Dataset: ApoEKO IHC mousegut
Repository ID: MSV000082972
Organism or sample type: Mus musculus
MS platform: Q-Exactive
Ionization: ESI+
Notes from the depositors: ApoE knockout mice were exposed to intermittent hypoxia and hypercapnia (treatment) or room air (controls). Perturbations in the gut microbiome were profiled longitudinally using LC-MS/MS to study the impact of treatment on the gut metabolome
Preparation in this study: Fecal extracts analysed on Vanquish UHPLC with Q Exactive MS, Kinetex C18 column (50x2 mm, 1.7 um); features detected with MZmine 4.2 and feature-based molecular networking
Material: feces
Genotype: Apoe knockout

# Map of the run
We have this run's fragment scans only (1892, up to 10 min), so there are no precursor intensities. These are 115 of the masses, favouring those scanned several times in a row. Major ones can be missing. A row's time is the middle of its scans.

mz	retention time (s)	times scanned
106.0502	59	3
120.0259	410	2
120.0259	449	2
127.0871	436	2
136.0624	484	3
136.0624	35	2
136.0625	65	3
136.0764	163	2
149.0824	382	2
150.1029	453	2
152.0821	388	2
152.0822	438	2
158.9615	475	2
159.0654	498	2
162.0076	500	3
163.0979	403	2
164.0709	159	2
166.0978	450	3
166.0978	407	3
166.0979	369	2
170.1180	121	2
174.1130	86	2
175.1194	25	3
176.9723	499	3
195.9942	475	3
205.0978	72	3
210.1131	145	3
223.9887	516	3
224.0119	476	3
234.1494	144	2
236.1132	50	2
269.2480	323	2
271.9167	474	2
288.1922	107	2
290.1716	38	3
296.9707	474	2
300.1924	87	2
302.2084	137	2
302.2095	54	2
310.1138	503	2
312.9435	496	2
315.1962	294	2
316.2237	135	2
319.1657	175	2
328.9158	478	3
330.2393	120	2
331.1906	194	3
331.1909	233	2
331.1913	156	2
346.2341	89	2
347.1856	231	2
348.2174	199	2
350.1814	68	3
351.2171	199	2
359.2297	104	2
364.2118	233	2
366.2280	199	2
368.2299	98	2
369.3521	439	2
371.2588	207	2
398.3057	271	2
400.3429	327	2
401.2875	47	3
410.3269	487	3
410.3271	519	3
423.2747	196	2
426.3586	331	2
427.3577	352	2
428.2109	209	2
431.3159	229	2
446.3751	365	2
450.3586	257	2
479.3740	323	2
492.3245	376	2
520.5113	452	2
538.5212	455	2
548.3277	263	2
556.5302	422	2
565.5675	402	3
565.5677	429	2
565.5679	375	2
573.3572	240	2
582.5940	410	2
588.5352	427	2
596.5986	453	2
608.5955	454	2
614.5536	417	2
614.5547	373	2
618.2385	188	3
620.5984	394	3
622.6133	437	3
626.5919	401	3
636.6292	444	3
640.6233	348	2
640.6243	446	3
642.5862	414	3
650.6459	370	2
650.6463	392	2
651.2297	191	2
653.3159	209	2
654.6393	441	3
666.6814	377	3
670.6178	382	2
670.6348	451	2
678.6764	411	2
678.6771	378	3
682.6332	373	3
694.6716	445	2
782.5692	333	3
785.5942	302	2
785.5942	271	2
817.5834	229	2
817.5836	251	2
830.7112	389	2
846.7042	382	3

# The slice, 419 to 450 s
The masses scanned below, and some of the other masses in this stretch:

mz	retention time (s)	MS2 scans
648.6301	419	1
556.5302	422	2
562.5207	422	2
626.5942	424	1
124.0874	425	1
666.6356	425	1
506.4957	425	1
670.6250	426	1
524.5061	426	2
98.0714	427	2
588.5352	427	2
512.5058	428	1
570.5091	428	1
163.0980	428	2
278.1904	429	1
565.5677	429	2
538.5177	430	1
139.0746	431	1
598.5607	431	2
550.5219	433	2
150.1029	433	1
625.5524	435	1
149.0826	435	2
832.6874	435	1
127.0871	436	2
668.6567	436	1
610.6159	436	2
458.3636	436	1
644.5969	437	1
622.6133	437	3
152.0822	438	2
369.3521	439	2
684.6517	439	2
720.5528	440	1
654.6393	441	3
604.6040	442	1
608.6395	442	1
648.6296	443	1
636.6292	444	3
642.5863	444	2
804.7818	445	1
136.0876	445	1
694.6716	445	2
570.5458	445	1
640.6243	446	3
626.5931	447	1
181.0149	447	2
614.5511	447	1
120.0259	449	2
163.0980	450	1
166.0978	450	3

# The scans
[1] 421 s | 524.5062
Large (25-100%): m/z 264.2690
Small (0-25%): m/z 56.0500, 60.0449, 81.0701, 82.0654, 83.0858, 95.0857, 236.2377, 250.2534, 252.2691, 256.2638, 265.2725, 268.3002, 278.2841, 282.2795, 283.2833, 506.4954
[M+H]+ of Cer 18:1;O2/15:0, C33H65NO3 (rule-based lipid annotation).
Peaks: 82.0654 C5H8N+; 236.2377 C16H30N+; 250.2534 C17H32N+; 252.2691 C17H34N+; 264.2690 C18H34N+; 268.3002 C18H38N+; 282.2795 C18H36NO+; 506.4954 C33H64NO2+ (H2O lost)

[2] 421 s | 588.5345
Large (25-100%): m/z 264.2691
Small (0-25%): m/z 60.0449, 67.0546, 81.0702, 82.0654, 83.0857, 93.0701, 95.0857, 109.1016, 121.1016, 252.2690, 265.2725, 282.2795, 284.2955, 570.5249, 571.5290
C38H70NO3+; most likely C38H69NO3 as [M+H]+. No structure assigned. Likely class: Sphingolipids.
Peaks: 81.0702 C6H9+; 82.0654 C5H8N+; 95.0857 C7H11+; 252.2690 C17H34N+; 264.2691 C18H34N+; 282.2795 C18H36NO+

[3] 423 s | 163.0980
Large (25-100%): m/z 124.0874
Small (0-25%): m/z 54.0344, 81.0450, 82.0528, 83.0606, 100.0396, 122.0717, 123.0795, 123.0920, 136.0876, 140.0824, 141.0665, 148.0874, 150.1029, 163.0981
The ion is C8H11N4+.
Peaks: 81.0450 C4H5N2+ (C4H6N2 lost); 83.0606 C4H7N2+ (C4H4N2 lost); 122.0717 C6H8N3+ (C2H3N lost); 123.0795 C6H9N3+•; 123.0920 C7H11N2+ (CN2 lost); 124.0874 C6H10N3+ (C2HN lost); 163.0981 precursor

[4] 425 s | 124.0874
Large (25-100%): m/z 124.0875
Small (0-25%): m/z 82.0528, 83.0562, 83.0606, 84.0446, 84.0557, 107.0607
The ion is C6H10N3+.
Peaks: 83.0606 C4H7N2+ (C2H3N lost); 107.0607 C6H7N2+ (NH3 lost); 124.0875 precursor

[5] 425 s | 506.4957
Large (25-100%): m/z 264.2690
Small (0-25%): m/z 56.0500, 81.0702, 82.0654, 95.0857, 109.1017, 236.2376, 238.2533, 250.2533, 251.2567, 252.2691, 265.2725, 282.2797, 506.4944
Comes out with scan 1, and the two masses fit one molecule, C33H65NO3, as [M+H]+ there and [M+H-H2O]+ here. [M+H-H2O]+ of Cer 18:1;O2/15:0, C33H65NO3 (rule-based lipid annotation). Double-bond positions are not determined.
Peaks: 82.0654 C5H8N+; 236.2376 C16H30N+; 250.2533 C17H32N+; 252.2691 C17H34N+; 264.2690 C18H34N+; 282.2797 C18H36NO+; 506.4944 precursor

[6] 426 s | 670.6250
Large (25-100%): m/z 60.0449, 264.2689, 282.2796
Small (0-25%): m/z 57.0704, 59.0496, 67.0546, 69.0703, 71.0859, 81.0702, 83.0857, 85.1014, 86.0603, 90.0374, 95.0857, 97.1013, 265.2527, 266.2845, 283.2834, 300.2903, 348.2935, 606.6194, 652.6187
Low-mass fragments fit 97.1013 C7H13+, 95.0857 C7H11+, 86.0603 C4H8NO+, 85.1014 C6H13+, 83.0857 C6H11+, 81.0702 C6H9+, 71.0859 C5H11+, 69.0703 C5H9+, 67.0546 C5H7+, 60.0449 C2H6NO+, 59.0496 C3H7O+, 57.0704 C4H9+. No formula scored well. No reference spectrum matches.

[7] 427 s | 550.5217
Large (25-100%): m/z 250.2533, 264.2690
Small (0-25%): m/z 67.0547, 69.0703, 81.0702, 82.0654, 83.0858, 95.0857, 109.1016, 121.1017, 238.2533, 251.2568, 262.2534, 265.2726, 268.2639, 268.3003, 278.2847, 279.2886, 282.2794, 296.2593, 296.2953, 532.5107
C35H68NO3+; most likely C35H67NO3 as [M+H]+. No structure assigned. Likely class: Sphingolipids.
Peaks: 81.0702 C6H9+; 82.0654 C5H8N+; 95.0857 C7H11+; 238.2533 C16H32N+; 250.2533 C17H32N+; 264.2690 C18H34N+; 268.2639 C17H34NO+; 268.3003 C18H38N+; 278.2847 C19H36N+; 282.2794 C18H36NO+; 532.5107 C35H66NO2+ (H2O lost)

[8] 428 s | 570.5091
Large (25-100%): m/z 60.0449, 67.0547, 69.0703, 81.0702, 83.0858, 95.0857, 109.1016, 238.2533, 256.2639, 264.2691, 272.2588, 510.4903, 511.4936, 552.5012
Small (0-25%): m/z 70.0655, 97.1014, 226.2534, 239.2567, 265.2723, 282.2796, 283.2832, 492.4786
Ion formula probably C34H68NO5+.
Peaks: 60.0449 C2H6NO+; 67.0547 C5H7+; 69.0703 C5H9+; 70.0655 C4H8N+; 81.0702 C6H9+; 83.0858 C6H11+; 95.0857 C7H11+; 97.1014 C7H13+; 109.1016 C8H13+; 226.2534 C15H32N+; 238.2533 C16H32N+; 256.2639 C16H34NO+; 264.2691 C18H34N+; 272.2588 C16H34NO2+; 282.2796 C18H36NO+; 492.4786 C32H62NO2+ (C2H6O3 lost); 510.4903 C32H64NO3+ (C2H4O2 lost); 552.5012 C34H66NO4+ (H2O lost)
Structure candidates for C34H67NO5 [M+H]+, most likely first: CCCCCCCCCCCCCCC(OC(C)=O)C(=O)NC(CO)C(O)CCCCCCCCCCCCC (in silico), p=11%; not listed, p=89%

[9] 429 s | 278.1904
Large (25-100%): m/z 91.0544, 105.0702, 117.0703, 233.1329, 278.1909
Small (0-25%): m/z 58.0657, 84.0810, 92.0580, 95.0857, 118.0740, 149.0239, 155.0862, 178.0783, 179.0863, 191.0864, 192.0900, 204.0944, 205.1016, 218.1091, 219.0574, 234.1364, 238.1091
[M+H]+ of Amitriptyline (C20H23N); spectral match. C(CC=C1c2ccccc2CCc2ccccc21)N(C)C. (Benzenoids / Dibenzocycloheptenes).
Peaks: 58.0657 C3H8N+ dimethyliminium; 84.0810 C5H10N+ (C15H14 lost); 91.0544 C7H7+ benzyl/tropylium; 105.0702 C8H9+ (C12H15N lost); 117.0703 C9H9+ (C11H15N lost); 155.0862 C12H11+ (C8H13N lost); 179.0863 C14H11+ (C6H13N lost); 191.0864 C15H11+ (C5H13N lost); 205.1016 C16H13+ from *C=C1c2ccccc2CCc2ccccc21; 218.1091 C17H14+•; 233.1329 C18H17+ (C2H7N lost); 278.1909 precursor

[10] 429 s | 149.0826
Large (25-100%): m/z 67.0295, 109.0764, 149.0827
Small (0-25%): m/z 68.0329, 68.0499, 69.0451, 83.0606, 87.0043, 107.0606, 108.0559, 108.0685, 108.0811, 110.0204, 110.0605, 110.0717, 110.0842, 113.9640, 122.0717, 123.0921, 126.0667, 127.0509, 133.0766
The ion is C7H9N4+.
Peaks: 67.0295 C3H3N2+ (C4H6N2 lost); 68.0499 C4H6N+ (C3H3N3 lost); 107.0606 C6H7N2+ (CH2N2 lost); 108.0559 C5H6N3+ (C2H3N lost); 109.0764 C6H9N2+ (CN2 lost); 149.0827 precursor
Structure candidates for C7H8N4 [M+H]+, most likely first: (2,6-dimethylpyrimidin-4-yl)cyanamide, Cc1cc(NC#N)nc(C)n1, p=7%; 5,7-dimethyl-[1,2,4]triazolo[1,5-a]pyrimidine, Cc1cc(C)n2ncnc2n1, p=3%; not listed, p=90%

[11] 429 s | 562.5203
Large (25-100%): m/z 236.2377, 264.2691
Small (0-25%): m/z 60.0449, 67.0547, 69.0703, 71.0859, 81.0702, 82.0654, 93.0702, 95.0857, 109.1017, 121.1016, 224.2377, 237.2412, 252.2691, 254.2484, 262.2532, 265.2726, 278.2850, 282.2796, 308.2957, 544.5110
ceramide; Cer 36:3;O2; C36H67NO3; [M+H]+.
Peaks: 60.0449 C2H6NO+; 67.0547 C5H7+; 81.0702 C6H9+; 82.0654 C5H8N+; 93.0702 C7H9+; 95.0857 C7H11+; 224.2377 C15H30N+; 236.2377 C16H30N+; 252.2691 C17H34N+; 254.2484 C16H32NO+; 262.2532 C18H32N+; 264.2691 C18H34N+; 278.2850 C19H36N+; 282.2796 C18H36NO+; 308.2957 C20H38NO+; 544.5110 C36H66NO2+ (H2O lost)

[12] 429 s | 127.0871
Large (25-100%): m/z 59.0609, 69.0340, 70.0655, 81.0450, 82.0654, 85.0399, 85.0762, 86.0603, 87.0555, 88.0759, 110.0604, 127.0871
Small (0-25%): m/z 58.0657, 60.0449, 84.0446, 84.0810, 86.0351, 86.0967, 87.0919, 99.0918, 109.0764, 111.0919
The ion is C6H11N2O+.
Peaks: 58.0657 C3H8N+ (C3H3NO lost); 59.0609 C2H7N2+ (C4H4O lost); 60.0449 C2H6NO+ (C4H5N lost); 69.0340 C4H5O+ (C2H6N2 lost); 70.0655 C4H8N+ (C2H3NO lost); 81.0450 C4H5N2+ (C2H6O lost); 82.0654 C5H8N+ (CH3NO lost); 84.0446 C4H6NO+ (C2H5N lost); 84.0810 C5H10N+ (HNCO lost); 85.0399 C3H5N2O+ (C3H6 lost); 85.0762 C4H9N2+ (C2H2O lost); 86.0603 C4H8NO+ (C2H3N lost); 87.0555 C3H7N2O+ (C3H4 lost); 88.0759 C4H10NO+ (C2HN lost); 99.0918 C5H11N2+ (CO lost); 109.0764 C6H9N2+ (H2O lost); 110.0604 C6H8NO+ (NH3 lost); 127.0871 precursor

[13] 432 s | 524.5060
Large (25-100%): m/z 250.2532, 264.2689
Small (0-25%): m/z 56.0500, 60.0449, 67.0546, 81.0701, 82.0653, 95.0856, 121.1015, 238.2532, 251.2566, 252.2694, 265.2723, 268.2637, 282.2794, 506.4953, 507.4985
Lipid: Cer 33:1;O2 (C33H65NO3, [M+H]+). Sum composition; the individual chains are not resolved.
Peaks: 82.0653 C5H8N+; 238.2532 C16H32N+; 250.2532 C17H32N+; 252.2694 C17H34N+; 264.2689 C18H34N+; 268.2637 C17H34NO+; 282.2794 C18H36NO+; 506.4953 C33H64NO2+ (H2O lost)

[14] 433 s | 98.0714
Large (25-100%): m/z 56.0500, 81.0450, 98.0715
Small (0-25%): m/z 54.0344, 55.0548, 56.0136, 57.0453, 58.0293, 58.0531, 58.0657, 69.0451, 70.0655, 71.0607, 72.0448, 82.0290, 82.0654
The ion is C4H8N3+.
Peaks: 54.0344 C3H4N+ (CH4N2 lost); 56.0500 C3H6N+ (CH2N2 lost); 57.0453 C2H5N2+ (C2H3N lost); 58.0657 C3H8N+ (CN2 lost); 71.0607 C3H7N2+ (HCN lost); 81.0450 C4H5N2+ (NH3 lost); 98.0715 precursor

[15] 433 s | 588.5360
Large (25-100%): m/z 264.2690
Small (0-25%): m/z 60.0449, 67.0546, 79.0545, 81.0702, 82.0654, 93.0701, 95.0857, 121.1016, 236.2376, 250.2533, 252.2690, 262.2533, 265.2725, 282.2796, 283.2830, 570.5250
C38H70NO3+; most likely C38H69NO3 as [M+H]+. No structure assigned. Likely class: Sphingolipids.
Peaks: 82.0654 C5H8N+; 252.2690 C17H34N+; 264.2690 C18H34N+; 282.2796 C18H36NO+

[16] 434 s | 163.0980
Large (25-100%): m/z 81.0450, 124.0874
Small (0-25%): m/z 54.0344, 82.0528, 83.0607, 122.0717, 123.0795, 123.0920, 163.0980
The ion is C8H11N4+.
Peaks: 54.0344 C3H4N+ (C5H7N3 lost); 81.0450 C4H5N2+ (C4H6N2 lost); 83.0607 C4H7N2+ (C4H4N2 lost); 122.0717 C6H8N3+ (C2H3N lost); 123.0795 C6H9N3+•; 123.0920 C7H11N2+ (CN2 lost); 124.0874 C6H10N3+ (C2HN lost); 163.0980 precursor

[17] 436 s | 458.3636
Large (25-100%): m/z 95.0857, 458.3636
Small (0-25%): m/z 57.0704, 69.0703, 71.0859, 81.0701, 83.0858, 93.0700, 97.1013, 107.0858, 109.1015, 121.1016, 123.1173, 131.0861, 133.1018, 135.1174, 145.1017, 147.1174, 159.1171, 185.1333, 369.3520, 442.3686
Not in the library, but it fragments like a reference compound (CC(C)CCCC(C)C1CCC2C3CC=C4CC(NC(CO)C(=O)O)CCC4(C)C3CCC12C) offset by -16.0313 = -CH4. Formula C29H47NO3, [M+H]+. The formula is firmer than the structure.
Peaks: 69.0703 C5H9+; 71.0859 C5H11+; 81.0701 C6H9+; 83.0858 C6H11+; 93.0700 C7H9+; 95.0857 C7H11+; 97.1013 C7H13+; 107.0858 C8H11+; 109.1015 C8H13+; 121.1016 C9H13+; 123.1173 C9H15+; 131.0861 C10H11+; 133.1018 C10H13+; 135.1174 C10H15+; 145.1017 C11H13+; 147.1174 C11H15+; 159.1171 C12H15+; 185.1333 C14H17+; 369.3520 C27H45+ (C2H3NO3 lost); 458.3636 precursor

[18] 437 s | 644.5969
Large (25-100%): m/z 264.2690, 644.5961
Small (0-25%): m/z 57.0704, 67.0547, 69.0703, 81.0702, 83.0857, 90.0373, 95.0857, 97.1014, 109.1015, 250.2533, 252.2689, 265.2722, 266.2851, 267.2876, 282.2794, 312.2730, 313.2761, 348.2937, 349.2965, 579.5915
Lipid Cer 40:1;O2 (C40H79NO3, [M+Na]+); chains and positions are not fixed. This ion alone may not settle the call.
Peaks: 57.0704 C4H9+; 67.0547 C5H7+; 69.0703 C5H9+; 81.0702 C6H9+; 83.0857 C6H11+; 95.0857 C7H11+; 97.1014 C7H13+; 109.1015 C8H13+; 250.2533 C17H32N+; 252.2689 C17H34N+; 264.2690 C18H34N+; 266.2851 C18H36N+; 282.2794 C18H36NO+; 644.5961 precursor

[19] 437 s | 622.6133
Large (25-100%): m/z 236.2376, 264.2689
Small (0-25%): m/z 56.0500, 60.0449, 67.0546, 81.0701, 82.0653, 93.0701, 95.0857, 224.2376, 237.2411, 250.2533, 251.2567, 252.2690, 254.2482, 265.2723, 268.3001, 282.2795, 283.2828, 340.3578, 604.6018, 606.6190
Comes out with scan 18, and together they fit one molecule, C40H79NO3, as [M+Na]+ there and [M+H]+ here. Level 3: Cer 40:1;O2 | C40H79NO3 | [M+H]+. Sum composition; the individual chains are not resolved.
Peaks: 81.0701 C6H9+; 82.0653 C5H8N+; 95.0857 C7H11+; 236.2376 C16H30N+; 250.2533 C17H32N+; 252.2690 C17H34N+; 264.2689 C18H34N+; 268.3001 C18H38N+; 282.2795 C18H36NO+

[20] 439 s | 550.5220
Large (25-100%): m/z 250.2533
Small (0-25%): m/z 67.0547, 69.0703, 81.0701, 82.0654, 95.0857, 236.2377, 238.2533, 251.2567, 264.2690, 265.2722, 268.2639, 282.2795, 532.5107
C35H68NO3+; most likely C35H67NO3 as [M+H]+. No structure assigned. Likely class: Sphingolipids.
Peaks: 82.0654 C5H8N+; 238.2533 C16H32N+; 250.2533 C17H32N+; 264.2690 C18H34N+; 268.2639 C17H34NO+

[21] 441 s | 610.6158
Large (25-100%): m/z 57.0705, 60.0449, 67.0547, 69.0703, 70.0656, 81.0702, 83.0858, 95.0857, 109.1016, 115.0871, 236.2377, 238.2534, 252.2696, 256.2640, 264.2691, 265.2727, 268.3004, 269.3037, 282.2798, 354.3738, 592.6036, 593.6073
A weak lead: Cer 39:0;O2, C39H79NO3, [M+H]+.
Peaks: 57.0705 C4H9+; 60.0449 C2H6NO+; 67.0547 C5H7+; 69.0703 C5H9+; 70.0656 C4H8N+; 81.0702 C6H9+; 83.0858 C6H11+; 95.0857 C7H11+; 109.1016 C8H13+; 236.2377 C16H30N+; 238.2534 C16H32N+; 252.2696 C17H34N+; 256.2640 C16H34NO+; 264.2691 C18H34N+; 268.3004 C18H38N+; 282.2798 C18H36NO+; 354.3738 C23H48NO+; 592.6036 C39H78NO2+ (H2O lost)

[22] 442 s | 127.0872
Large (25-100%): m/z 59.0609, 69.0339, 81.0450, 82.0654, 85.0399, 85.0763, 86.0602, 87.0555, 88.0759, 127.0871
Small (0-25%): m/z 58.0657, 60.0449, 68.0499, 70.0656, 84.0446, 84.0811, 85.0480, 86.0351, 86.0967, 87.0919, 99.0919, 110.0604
The ion is C6H11N2O+.
Peaks: 58.0657 C3H8N+ (C3H3NO lost); 59.0609 C2H7N2+ (C4H4O lost); 60.0449 C2H6NO+ (C4H5N lost); 68.0499 C4H6N+ (C2H5NO lost); 69.0339 C4H5O+ (C2H6N2 lost); 70.0656 C4H8N+ (C2H3NO lost); 81.0450 C4H5N2+ (C2H6O lost); 82.0654 C5H8N+ (CH3NO lost); 84.0446 C4H6NO+ (C2H5N lost); 84.0811 C5H10N+ (HNCO lost); 85.0399 C3H5N2O+ (C3H6 lost); 85.0763 C4H9N2+ (C2H2O lost); 86.0602 C4H8NO+ (C2H3N lost); 87.0555 C3H7N2O+ (C3H4 lost); 88.0759 C4H10NO+ (C2HN lost); 99.0919 C5H11N2+ (CO lost); 110.0604 C6H8NO+ (NH3 lost); 127.0871 precursor

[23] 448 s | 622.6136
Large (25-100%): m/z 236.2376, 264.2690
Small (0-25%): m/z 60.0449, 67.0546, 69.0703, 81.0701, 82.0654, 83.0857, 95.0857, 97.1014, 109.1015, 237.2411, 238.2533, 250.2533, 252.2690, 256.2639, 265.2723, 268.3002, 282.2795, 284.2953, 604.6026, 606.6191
Appears at about the same time as scan 18, and together they fit one molecule, C40H79NO3, as [M+Na]+ there and [M+H]+ here. Fragments are those of a ceramide. Mass fits Cer 40:1;O2, C40H79NO3, as [M+H]+. Only the total of carbons and double bonds is known.
Peaks: 60.0449 C2H6NO+; 67.0546 C5H7+; 69.0703 C5H9+; 81.0701 C6H9+; 82.0654 C5H8N+; 83.0857 C6H11+; 95.0857 C7H11+; 97.1014 C7H13+; 109.1015 C8H13+; 236.2376 C16H30N+; 238.2533 C16H32N+; 250.2533 C17H32N+; 252.2690 C17H34N+; 256.2639 C16H34NO+; 264.2690 C18H34N+; 268.3002 C18H38N+; 282.2795 C18H36NO+; 284.2953 C18H38NO+; 604.6026 C40H78NO2+ (H2O lost)

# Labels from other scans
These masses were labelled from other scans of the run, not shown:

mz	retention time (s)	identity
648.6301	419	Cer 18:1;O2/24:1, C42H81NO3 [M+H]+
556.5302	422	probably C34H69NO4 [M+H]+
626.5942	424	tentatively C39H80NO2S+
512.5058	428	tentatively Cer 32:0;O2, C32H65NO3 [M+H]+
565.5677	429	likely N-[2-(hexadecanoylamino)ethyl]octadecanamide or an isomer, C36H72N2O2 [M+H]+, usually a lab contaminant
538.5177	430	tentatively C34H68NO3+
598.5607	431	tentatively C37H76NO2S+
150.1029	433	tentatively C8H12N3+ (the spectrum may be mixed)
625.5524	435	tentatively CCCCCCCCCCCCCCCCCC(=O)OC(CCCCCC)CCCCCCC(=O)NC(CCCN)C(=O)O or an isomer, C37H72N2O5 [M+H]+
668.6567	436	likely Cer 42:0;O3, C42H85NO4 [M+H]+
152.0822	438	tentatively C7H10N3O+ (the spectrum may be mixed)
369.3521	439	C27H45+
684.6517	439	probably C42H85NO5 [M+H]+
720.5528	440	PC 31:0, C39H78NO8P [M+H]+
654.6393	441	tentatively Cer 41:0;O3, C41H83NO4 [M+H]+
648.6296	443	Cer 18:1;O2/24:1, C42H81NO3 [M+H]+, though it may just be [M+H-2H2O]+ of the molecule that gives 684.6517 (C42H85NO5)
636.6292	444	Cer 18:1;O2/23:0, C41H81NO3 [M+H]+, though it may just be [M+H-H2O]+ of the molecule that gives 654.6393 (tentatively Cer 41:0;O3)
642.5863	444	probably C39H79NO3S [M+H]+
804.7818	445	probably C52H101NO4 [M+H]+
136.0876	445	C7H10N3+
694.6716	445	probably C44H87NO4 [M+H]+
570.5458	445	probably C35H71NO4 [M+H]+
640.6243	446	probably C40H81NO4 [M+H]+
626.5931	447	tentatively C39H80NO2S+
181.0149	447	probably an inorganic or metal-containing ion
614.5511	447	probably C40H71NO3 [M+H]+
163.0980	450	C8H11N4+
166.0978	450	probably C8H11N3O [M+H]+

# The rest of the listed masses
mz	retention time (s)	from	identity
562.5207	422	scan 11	Cer 36:3;O2, C36H67NO3 [M+H]+
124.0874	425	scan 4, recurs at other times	C6H10N3+ (perhaps background, or a peak's tail)
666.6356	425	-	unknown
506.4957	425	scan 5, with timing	probably [M+H-H2O]+ of the molecule that gives 524.5061 (Cer 18:1;O2/15:0)
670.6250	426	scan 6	unknown
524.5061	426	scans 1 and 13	Cer 18:1;O2/15:0, C33H65NO3 [M+H]+
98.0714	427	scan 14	C4H8N3+
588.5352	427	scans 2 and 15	probably C38H69NO3 [M+H]+
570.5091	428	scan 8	tentatively C34H68NO5+
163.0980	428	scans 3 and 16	C8H11N4+
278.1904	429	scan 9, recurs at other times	putatively Amitriptyline, C20H23N [M+H]+ (perhaps background, or a peak's tail)
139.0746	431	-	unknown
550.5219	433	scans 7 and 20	probably C35H67NO3 [M+H]+
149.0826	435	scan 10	C7H9N4+
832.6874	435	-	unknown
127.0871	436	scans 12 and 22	C6H11N2O+
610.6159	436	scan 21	tentatively Cer 39:0;O2, C39H79NO3 [M+H]+
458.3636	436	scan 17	probably C29H47NO3 [M+H]+
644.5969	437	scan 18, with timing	probably [M+Na]+ of the molecule that gives 622.6133 (Cer 40:1;O2)
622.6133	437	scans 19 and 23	Cer 40:1;O2, C40H79NO3 [M+H]+
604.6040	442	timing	probably [M+H-H2O]+ of the molecule that gives 622.6133 (Cer 40:1;O2)
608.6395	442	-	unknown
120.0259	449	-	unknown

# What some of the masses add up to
- At 426 s, 2 masses probably come from one molecule, Cer 18:1;O2/15:0 (C33H65NO3): 524.5061 [M+H]+ and 506.4957 [M+H-H2O]+.
- At 437 s, 3 masses probably come from one molecule, Cer 40:1;O2 (C40H79NO3): 622.6133 [M+H]+, 644.5969 [M+Na]+ and 604.6040 [M+H-H2O]+.